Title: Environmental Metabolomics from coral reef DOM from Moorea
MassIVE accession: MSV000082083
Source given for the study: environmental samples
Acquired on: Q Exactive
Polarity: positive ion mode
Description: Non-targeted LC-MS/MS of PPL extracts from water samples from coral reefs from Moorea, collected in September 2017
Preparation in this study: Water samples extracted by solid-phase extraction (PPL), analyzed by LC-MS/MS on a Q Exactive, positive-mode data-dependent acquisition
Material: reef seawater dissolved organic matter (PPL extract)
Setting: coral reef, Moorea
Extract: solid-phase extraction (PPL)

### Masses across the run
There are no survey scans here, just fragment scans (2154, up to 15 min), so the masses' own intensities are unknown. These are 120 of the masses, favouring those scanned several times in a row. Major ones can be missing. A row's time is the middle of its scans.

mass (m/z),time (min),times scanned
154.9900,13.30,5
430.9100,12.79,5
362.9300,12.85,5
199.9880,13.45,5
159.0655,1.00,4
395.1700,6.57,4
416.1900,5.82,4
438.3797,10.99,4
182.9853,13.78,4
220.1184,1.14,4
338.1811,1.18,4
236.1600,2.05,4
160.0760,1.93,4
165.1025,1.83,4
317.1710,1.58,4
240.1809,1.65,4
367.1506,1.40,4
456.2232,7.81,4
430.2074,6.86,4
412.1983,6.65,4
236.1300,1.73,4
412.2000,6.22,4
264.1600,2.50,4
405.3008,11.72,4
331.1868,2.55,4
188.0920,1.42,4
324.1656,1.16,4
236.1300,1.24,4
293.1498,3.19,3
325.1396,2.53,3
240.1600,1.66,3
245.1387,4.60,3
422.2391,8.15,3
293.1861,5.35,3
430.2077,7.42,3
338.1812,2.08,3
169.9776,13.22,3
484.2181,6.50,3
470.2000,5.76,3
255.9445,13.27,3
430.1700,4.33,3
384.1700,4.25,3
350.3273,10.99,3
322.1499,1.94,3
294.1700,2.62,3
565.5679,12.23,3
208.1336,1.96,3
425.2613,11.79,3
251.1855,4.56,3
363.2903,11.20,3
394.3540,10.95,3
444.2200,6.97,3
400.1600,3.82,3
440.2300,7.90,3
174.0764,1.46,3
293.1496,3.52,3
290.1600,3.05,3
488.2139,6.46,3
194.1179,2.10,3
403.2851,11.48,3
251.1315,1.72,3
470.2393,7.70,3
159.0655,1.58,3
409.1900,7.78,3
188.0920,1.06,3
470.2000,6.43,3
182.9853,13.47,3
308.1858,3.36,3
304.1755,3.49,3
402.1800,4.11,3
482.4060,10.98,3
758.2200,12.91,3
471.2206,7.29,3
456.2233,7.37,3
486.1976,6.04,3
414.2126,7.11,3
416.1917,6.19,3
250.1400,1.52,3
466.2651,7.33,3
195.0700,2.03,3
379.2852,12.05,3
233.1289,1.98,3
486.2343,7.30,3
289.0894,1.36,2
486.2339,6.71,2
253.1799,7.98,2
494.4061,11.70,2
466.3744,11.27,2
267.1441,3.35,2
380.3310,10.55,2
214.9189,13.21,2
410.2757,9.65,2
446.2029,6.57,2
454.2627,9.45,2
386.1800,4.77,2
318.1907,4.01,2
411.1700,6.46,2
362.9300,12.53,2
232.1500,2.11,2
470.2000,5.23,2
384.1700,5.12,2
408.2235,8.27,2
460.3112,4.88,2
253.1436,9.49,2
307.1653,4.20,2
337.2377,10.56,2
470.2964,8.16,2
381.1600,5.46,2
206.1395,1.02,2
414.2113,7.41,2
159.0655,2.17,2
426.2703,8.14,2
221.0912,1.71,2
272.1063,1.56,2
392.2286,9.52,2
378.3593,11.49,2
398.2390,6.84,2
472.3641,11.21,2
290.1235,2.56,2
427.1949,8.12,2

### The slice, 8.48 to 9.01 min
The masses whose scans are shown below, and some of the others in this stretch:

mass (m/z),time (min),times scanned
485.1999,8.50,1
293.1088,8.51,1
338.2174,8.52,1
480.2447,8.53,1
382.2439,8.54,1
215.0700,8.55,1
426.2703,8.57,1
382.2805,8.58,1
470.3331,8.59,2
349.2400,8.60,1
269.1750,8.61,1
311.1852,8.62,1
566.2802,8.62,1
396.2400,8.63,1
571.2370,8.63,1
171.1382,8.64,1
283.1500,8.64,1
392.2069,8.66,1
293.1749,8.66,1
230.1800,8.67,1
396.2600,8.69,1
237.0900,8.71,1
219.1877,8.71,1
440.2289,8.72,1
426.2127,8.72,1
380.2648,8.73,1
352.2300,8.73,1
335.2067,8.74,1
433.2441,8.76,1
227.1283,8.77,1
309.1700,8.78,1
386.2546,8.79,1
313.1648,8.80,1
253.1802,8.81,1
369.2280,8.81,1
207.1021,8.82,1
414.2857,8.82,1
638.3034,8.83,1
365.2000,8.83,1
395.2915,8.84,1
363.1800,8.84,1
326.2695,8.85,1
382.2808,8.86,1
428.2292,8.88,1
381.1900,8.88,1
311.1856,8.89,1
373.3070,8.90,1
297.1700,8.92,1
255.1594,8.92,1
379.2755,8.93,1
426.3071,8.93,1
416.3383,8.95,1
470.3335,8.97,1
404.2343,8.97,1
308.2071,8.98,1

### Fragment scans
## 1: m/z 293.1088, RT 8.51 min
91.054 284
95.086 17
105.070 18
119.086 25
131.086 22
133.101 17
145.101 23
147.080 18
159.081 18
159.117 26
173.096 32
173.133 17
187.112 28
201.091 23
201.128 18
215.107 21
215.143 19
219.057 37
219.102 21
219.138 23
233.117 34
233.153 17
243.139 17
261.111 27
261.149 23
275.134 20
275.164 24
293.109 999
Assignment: Best ion formula, uncertain: C19H18OP+. This scan alone may not settle the call.

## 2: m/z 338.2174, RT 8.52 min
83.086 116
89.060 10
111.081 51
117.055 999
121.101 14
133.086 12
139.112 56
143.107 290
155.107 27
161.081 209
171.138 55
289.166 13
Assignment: Likely formula C15H28O7 ([M+NH4]+, ion C15H32NO7+).
Peak assignments: m/z 83.086 C6H11+ | m/z 111.081 C7H11O+ | m/z 117.055 C5H9O3+ | m/z 139.112 C9H15O+ | m/z 143.107 C8H15O2+ | m/z 161.081 C7H13O4+ | m/z 171.138 C10H19O2+

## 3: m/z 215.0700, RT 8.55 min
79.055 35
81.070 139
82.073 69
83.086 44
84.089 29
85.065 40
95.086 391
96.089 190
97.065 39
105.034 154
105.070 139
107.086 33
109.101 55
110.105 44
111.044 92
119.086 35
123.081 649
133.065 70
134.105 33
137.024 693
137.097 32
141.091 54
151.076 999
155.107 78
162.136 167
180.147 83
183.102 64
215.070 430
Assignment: Likely formula C13H10O3 ([M+H]+, ion C13H11O3+).

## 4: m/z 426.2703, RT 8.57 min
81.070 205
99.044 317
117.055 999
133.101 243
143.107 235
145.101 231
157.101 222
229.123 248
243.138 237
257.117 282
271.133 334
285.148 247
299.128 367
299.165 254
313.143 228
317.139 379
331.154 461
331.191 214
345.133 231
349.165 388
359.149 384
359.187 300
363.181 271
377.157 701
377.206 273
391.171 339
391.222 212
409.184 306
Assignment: The ion is C19H40NO9+. This scan alone may not settle the call. Some main peaks are unassigned, so the spectrum may be mixed.

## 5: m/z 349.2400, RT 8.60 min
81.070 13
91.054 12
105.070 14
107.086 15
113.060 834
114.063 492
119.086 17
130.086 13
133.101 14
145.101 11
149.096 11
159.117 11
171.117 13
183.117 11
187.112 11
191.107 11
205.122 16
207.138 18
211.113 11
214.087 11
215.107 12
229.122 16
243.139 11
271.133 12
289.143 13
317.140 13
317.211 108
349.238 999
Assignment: Best ion formula, uncertain: C21H33O4+.
Peak assignments: m/z 113.060 C6H9O2+ | m/z 317.211 C20H29O3+ (CH4O lost) | m/z 349.238 C21H33O4+ (precursor)

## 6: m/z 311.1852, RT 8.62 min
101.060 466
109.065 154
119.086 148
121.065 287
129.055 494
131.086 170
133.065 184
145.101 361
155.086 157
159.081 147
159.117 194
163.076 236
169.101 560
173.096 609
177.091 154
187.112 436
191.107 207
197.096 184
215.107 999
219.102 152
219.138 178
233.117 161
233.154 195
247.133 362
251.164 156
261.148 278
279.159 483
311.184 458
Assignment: Reads as calcium adduct ion (CaC11H31N2O5+).

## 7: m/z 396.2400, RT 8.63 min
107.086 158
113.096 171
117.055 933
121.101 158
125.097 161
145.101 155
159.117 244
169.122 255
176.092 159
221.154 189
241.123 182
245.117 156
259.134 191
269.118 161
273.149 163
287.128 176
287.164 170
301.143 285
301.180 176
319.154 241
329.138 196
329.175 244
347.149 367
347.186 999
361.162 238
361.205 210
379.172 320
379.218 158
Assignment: Best ion formula, uncertain: C21H34NO6+. This scan alone may not settle the call.
Peak assignments: m/z 107.086 C8H11+ | m/z 113.096 C7H13O+ | m/z 117.055 C5H9O3+ | m/z 121.101 C9H13+ | m/z 125.097 C8H13O+ | m/z 145.101 C11H13+ | m/z 159.117 C12H15+ | m/z 169.122 C10H17O2+ | m/z 176.092 C7H14NO4+ | m/z 221.154 C14H21O2+ | m/z 287.164 C18H23O3+ | m/z 301.143 C18H21O4+ | m/z 301.180 C19H25O3+ | m/z 319.154 C18H23O5+ | m/z 329.175 C20H25O4+ | m/z 347.186 C20H27O5+

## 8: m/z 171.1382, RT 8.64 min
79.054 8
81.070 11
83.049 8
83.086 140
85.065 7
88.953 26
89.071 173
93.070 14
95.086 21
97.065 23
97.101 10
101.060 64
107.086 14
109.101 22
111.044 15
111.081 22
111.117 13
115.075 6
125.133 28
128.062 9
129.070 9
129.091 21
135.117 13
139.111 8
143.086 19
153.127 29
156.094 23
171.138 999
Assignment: Likely formula C10H18O2 ([M+H]+, ion C10H19O2+).
Peak assignments: m/z 79.054 C6H7+ | m/z 81.070 C6H9+ (C4H10O2 lost) | m/z 83.049 C5H7O+ (C5H12O lost) | m/z 83.086 C6H11+ (C4H8O2 lost) | m/z 85.065 C5H9O+ (C5H10O lost) | m/z 93.070 C7H9+ | m/z 95.086 C7H11+ (C3H8O2 lost) | m/z 97.065 C6H9O+ (C4H10O lost) | m/z 97.101 C7H13+ (C3H6O2 lost) | m/z 101.060 C5H9O2+ (C5H10 lost) | m/z 107.086 C8H11+ | m/z 109.101 C8H13+ (C2H6O2 lost) | m/z 111.081 C7H11O+ (C3H8O lost) | m/z 111.117 C8H15+ (C2H4O2 lost) | m/z 125.133 C9H17+ (CH2O2 lost) | m/z 129.091 C7H13O2+ (C3H6 lost) | m/z 135.117 C10H15+ (2 H2O lost) | m/z 139.111 C9H15O+ (CH4O lost) | m/z 153.127 C10H17O+ (H2O lost) | m/z 171.138 C10H19O2+ (precursor)

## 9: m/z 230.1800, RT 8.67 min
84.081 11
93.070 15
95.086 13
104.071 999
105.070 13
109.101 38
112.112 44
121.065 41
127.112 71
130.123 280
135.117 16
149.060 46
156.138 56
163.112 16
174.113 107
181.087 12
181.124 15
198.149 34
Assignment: No confident formula. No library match.

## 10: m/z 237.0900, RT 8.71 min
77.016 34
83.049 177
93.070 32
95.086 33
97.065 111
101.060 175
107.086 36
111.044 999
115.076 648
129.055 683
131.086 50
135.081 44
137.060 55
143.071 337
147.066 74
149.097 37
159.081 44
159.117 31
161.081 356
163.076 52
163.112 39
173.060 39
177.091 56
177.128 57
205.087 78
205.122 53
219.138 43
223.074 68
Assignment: Best ion formula, uncertain: C10H18ClO4+.
Peak assignments: m/z 83.049 C5H7O+ | m/z 97.065 C6H9O+ | m/z 101.060 C5H9O2+ | m/z 111.044 C6H7O2+ | m/z 115.076 C6H11O2+ | m/z 129.055 C6H9O3+ | m/z 131.086 C10H11+ | m/z 135.081 C9H11O+ | m/z 137.060 C8H9O2+ | m/z 143.071 C7H11O3+ (C3H7ClO lost) | m/z 147.066 C6H11O4+ (C4H7Cl lost) | m/z 161.081 C7H13O4+ (C3H5Cl lost) | m/z 223.074 C9H16ClO4+ (CH2 lost)

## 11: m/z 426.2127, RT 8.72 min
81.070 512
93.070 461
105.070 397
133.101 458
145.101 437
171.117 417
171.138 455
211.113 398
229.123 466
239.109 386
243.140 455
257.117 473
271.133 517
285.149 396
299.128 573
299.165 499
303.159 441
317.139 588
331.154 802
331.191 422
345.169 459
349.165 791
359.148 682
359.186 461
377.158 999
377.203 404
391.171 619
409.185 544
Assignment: Likely formula C21H28O8 ([M+NH4]+, ion C21H32NO8+).
Peak assignments: m/z 81.070 C6H9+ | m/z 93.070 C7H9+ | m/z 105.070 C8H9+ | m/z 133.101 C10H13+ | m/z 145.101 C11H13+ | m/z 171.117 C13H15+ | m/z 171.138 C10H19O2+ | m/z 229.123 C15H17O2+ | m/z 285.149 C18H21O3+ | m/z 299.128 C18H19O4+ | m/z 299.165 C19H23O3+ | m/z 303.159 C18H23O4+ | m/z 317.139 C18H21O5+ | m/z 331.154 C19H23O5+ | m/z 331.191 C20H27O4+ (CH5NO4 lost) | m/z 349.165 C19H25O6+ (C2H7NO2 lost)

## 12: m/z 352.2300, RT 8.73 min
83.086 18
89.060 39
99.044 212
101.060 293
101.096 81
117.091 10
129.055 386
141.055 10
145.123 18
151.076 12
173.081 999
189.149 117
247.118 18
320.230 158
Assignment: By mass alone: 129.055 C6H9O3+, 101.096 C6H13O+, 101.060 C5H9O2+, 99.044 C5H7O2+. No confident formula. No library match.

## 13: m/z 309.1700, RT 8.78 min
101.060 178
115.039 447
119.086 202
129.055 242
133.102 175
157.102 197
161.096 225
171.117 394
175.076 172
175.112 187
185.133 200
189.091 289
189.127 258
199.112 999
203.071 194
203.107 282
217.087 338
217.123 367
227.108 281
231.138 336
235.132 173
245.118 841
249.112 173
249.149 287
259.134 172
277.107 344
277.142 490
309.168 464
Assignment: The ion is C17H25O5+. This scan alone may not settle the call.
Peak assignments: m/z 101.060 C5H9O2+ | m/z 115.039 C5H7O3+ | m/z 119.086 C9H11+ | m/z 129.055 C6H9O3+ | m/z 133.102 C10H13+ | m/z 157.102 C12H13+ | m/z 161.096 C11H13O+ | m/z 171.117 C13H15+ | m/z 175.076 C11H11O2+ | m/z 175.112 C12H15O+ | m/z 185.133 C14H17+ | m/z 189.091 C12H13O2+ | m/z 189.127 C13H17O+ | m/z 199.112 C14H15O+ | m/z 203.107 C13H15O2+ | m/z 217.123 C14H17O2+ (C3H8O3 lost) | m/z 227.108 C15H15O2+ | m/z 231.138 C15H19O2+ (C2H6O3 lost) | m/z 245.118 C15H17O3+ | m/z 249.112 C14H17O4+ (C3H8O lost) | m/z 249.149 C15H21O3+ (C2H4O2 lost) | m/z 259.134 C16H19O3+ | m/z 309.168 C17H25O5+ (precursor)

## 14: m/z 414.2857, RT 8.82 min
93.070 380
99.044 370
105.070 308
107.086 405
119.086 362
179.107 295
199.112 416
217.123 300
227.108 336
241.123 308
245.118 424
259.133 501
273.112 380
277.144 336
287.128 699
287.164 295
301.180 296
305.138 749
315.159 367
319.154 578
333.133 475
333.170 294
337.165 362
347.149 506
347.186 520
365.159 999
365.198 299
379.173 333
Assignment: Best ion formula, uncertain: C22H40NO6+. This scan alone may not settle the call. Some main peaks are unassigned, so the spectrum may be mixed.

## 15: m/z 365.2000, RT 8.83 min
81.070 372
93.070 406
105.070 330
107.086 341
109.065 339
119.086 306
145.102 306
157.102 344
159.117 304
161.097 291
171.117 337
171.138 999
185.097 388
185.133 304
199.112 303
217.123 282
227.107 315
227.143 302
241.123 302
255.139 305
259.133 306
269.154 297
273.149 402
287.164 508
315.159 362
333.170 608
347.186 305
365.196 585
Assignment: By mass alone: 171.138 C10H19O2+, 171.117 C13H15+, 159.117 C12H15+, 157.102 C12H13+, 145.102 C11H13+, 119.086 C9H11+, 109.065 C7H9O+, 107.086 C8H11+, 105.070 C8H9+, 93.070 C7H9+, 81.070 C6H9+. No confident formula. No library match.

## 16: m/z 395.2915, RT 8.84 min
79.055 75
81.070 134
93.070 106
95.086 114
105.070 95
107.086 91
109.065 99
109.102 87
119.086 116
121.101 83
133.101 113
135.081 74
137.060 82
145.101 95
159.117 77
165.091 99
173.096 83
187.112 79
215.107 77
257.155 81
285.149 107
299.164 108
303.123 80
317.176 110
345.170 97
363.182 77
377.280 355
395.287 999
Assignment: Precursor loses H2O to 377.280. Tentative formulas, best first: C22H39N2O4+ 0.88. If right, neutral C22H38N2O4, [M+H]+. Assuming C22H39N2O4+: fragments: 377.280 C22H37N2O3+, 215.107 C14H15O2+, 187.112 C13H15O+, 173.096 C12H13O+, 165.091 C10H13O2+, 159.117 C12H15+, 145.101 C11H13+, 137.060 C8H9O2+, 135.081 C9H11O+, 133.101 C10H13+, 121.101 C9H13+, 119.086 C9H11+, 109.102 C8H13+, 109.065 C7H9O+, 107.086 C8H11+, 105.070 C8H9+, 95.086 C7H11+, 93.070 C7H9+, 81.070 C6H9+, 79.055 C6H7+. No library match.

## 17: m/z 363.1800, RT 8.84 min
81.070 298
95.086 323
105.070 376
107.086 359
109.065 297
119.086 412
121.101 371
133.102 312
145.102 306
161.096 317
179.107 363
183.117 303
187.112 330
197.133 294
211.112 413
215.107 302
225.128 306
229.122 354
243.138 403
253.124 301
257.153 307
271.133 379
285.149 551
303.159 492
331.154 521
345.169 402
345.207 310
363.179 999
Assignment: Likely formula C20H26O6 ([M+H]+, ion C20H27O6+).
Peak assignments: m/z 81.070 C6H9+ | m/z 95.086 C7H11+ | m/z 105.070 C8H9+ | m/z 107.086 C8H11+ | m/z 109.065 C7H9O+ | m/z 119.086 C9H11+ | m/z 121.101 C9H13+ | m/z 133.102 C10H13+ | m/z 145.102 C11H13+ | m/z 161.096 C11H13O+ | m/z 179.107 C11H15O2+ | m/z 183.117 C14H15+ | m/z 187.112 C13H15O+ | m/z 197.133 C15H17+ | m/z 211.112 C15H15O+ | m/z 215.107 C14H15O2+ | m/z 225.128 C16H17O+ | m/z 229.122 C15H17O2+ | m/z 243.138 C16H19O2+ | m/z 257.153 C17H21O2+ | m/z 271.133 C17H19O3+ (C3H8O3 lost) | m/z 285.149 C18H21O3+ (C2H6O3 lost) | m/z 303.159 C18H23O4+ (C2H4O2 lost) | m/z 331.154 C19H23O5+ (CH4O lost) | m/z 345.169 C20H25O5+ (H2O lost) | m/z 363.179 C20H27O6+ (precursor)

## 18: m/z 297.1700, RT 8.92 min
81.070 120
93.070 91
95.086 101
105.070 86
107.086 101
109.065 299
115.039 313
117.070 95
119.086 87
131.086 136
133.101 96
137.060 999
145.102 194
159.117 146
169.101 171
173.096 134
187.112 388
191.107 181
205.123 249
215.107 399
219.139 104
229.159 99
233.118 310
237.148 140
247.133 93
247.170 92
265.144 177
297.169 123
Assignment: Likely formula C16H24O5 ([M+H]+, ion C16H25O5+).
Peak assignments: m/z 81.070 C6H9+ | m/z 93.070 C7H9+ | m/z 95.086 C7H11+ | m/z 105.070 C8H9+ | m/z 107.086 C8H11+ | m/z 109.065 C7H9O+ | m/z 115.039 C5H7O3+ | m/z 117.070 C9H9+ | m/z 119.086 C9H11+ | m/z 131.086 C10H11+ | m/z 133.101 C10H13+ | m/z 137.060 C8H9O2+ | m/z 145.102 C11H13+ | m/z 159.117 C12H15+ | m/z 169.101 C13H13+ | m/z 187.112 C13H15O+ | m/z 191.107 C12H15O2+ | m/z 205.123 C13H17O2+ (C3H8O3 lost) | m/z 215.107 C14H15O2+ | m/z 219.139 C14H19O2+ (C2H6O3 lost) | m/z 233.118 C14H17O3+ | m/z 237.148 C14H21O3+ (C2H4O2 lost) | m/z 247.133 C15H19O3+ | m/z 265.144 C15H21O4+ (CH4O lost) | m/z 297.169 C16H25O5+ (precursor)

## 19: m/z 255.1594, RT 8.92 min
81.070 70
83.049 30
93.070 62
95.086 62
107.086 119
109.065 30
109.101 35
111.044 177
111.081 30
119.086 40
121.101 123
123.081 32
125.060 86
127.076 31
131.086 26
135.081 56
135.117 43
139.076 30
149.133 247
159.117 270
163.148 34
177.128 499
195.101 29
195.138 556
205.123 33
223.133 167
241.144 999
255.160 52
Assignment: Likely formula C14H22O4 ([M+H]+, ion C14H23O4+).
Peak assignments: m/z 81.070 C6H9+ | m/z 93.070 C7H9+ | m/z 95.086 C7H11+ | m/z 107.086 C8H11+ | m/z 111.044 C6H7O2+ | m/z 119.086 C9H11+ | m/z 121.101 C9H13+ | m/z 125.060 C7H9O2+ | m/z 135.081 C9H11O+ | m/z 135.117 C10H15+ | m/z 149.133 C11H17+ | m/z 159.117 C12H15+ | m/z 177.128 C12H17O+ (C2H6O3 lost) | m/z 195.138 C12H19O2+ (C2H4O2 lost) | m/z 223.133 C13H19O3+ (CH4O lost) | m/z 241.144 C13H21O4+ (CH2 lost) | m/z 255.160 C14H23O4+ (precursor)

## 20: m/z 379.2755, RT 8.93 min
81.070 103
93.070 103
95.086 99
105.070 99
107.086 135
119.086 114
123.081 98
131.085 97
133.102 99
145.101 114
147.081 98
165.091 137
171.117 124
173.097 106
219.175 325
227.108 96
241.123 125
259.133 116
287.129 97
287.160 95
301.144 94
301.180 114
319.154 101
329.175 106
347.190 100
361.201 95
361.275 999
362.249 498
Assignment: Precursor loses NH3 to 362.249. By mass alone: 171.117 C13H15+, 165.091 C10H13O2+, 145.101 C11H13+, 133.102 C10H13+, 131.085 C10H11+, 123.081 C8H11O+, 119.086 C9H11+, 107.086 C8H11+, 105.070 C8H9+, 95.086 C7H11+, 93.070 C7H9+, 81.070 C6H9+. No confident formula. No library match.

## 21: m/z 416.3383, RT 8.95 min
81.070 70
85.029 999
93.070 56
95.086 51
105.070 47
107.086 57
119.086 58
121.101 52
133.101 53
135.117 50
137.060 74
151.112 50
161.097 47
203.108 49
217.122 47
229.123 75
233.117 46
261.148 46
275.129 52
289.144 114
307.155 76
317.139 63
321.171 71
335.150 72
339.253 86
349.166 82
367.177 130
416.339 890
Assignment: The ion is C23H46NO5+. This scan alone may not settle the call.
Peak assignments: m/z 81.070 C6H9+ | m/z 85.029 C4H5O2+ | m/z 93.070 C7H9+ | m/z 95.086 C7H11+ | m/z 105.070 C8H9+ | m/z 107.086 C8H11+ | m/z 119.086 C9H11+ | m/z 121.101 C9H13+ | m/z 133.101 C10H13+ | m/z 135.117 C10H15+ | m/z 137.060 C8H9O2+ | m/z 151.112 C10H15O+ | m/z 161.097 C11H13O+ | m/z 203.108 C13H15O2+ | m/z 217.122 C14H17O2+ | m/z 339.253 C20H35O4+ | m/z 416.339 C23H46NO5+ (precursor)

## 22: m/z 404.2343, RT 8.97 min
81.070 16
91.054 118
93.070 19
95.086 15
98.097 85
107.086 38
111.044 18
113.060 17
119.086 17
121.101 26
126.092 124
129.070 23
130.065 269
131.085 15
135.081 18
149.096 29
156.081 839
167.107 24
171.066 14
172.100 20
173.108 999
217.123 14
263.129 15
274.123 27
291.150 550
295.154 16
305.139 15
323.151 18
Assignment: Tentative formulas, best first: C25H30N3O2+ 0.51. If right, neutral C25H29N3O2, [M+H]+. Assuming C25H30N3O2+: fragment formulas: 291.150 C19H19N2O+, 173.108 C11H13N2+, 156.081 C11H10N+, 130.065 C9H8N+, 126.092 C7H12NO+, 98.097 C6H12N+, 91.054 C7H7+. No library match.

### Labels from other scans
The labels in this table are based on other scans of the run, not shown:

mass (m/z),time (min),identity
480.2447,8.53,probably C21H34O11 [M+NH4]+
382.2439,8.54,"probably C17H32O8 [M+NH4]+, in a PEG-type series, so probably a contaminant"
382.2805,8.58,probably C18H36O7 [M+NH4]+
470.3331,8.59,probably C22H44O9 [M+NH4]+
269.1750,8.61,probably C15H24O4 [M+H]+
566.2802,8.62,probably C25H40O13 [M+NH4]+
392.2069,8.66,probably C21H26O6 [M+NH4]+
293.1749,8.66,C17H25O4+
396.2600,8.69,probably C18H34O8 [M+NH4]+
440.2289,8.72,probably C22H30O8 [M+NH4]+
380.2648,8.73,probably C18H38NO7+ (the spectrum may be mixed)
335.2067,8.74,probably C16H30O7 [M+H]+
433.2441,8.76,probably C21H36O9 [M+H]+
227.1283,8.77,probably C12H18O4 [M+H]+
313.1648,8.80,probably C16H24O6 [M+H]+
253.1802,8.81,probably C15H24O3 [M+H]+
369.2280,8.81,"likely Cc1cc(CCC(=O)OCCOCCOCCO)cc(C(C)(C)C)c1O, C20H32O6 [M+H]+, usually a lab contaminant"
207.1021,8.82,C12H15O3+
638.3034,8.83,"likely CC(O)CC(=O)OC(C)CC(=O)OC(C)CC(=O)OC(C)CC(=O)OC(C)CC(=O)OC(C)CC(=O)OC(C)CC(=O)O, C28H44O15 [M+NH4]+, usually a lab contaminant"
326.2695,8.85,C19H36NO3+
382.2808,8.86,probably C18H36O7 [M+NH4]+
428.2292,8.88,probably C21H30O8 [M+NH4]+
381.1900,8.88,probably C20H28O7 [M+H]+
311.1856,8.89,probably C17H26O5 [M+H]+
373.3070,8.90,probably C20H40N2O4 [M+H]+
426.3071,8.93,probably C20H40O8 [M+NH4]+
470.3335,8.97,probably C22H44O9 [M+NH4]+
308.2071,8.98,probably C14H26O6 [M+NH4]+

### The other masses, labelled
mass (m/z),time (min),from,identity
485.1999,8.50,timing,probably [M+Na]+ of the molecule that gives 480.2447 (C21H34O11)
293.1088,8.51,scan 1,tentatively C19H18OP+
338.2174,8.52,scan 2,"probably C15H28O7 [M+NH4]+, in a PEG-type series, so probably a contaminant"
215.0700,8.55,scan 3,probably C13H10O3 [M+H]+
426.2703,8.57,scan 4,"probably C19H40NO9+ (the spectrum may be mixed), in a PEG-type series, so probably a contaminant"
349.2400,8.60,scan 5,tentatively C21H33O4+
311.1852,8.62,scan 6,probably a calcium adduct ion
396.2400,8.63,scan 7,tentatively C21H34NO6+
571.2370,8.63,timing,probably [M+Na]+ of the molecule that gives 566.2802 (C25H40O13)
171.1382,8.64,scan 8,probably C10H18O2 [M+H]+
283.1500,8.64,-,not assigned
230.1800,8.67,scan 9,not assigned
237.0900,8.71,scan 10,tentatively C10H18ClO4+
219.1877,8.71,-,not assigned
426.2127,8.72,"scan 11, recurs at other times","probably C21H28O8 [M+NH4]+ (perhaps background, or a peak's tail)"
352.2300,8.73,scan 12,not assigned
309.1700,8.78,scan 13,probably C17H25O5+
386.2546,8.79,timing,"probably [M+NH4]+ of the molecule that gives 369.2280 (likely Cc1cc(CCC(=O)OCCOCCOCCO)cc(C(C)(C)C)c1O), usually a lab contaminant"
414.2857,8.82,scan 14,tentatively C22H40NO6+ (the spectrum may be mixed)
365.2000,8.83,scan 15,not assigned
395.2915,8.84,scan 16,not assigned
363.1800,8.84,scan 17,probably C20H26O6 [M+H]+
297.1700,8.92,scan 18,probably C16H24O5 [M+H]+
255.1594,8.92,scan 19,probably C14H22O4 [M+H]+
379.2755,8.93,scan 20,not assigned
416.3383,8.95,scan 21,probably C23H46NO5+
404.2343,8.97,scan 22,not assigned

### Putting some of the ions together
- At 8.53 min, 2 masses probably come from one molecule, C21H34O11: 480.2447 [M+NH4]+ and 485.1999 [M+Na]+.
- At 8.62 min, 2 masses probably come from one molecule, C25H40O13: 566.2802 [M+NH4]+ and 571.2370 [M+Na]+.
- At 8.81 min, 2 masses probably come from one molecule, likely Cc1cc(CCC(=O)OCCOCCOCCO)cc(C(C)(C)C)c1O (C20H32O6), usually a lab contaminant: 369.2280 [M+H]+ and 386.2546 [M+NH4]+.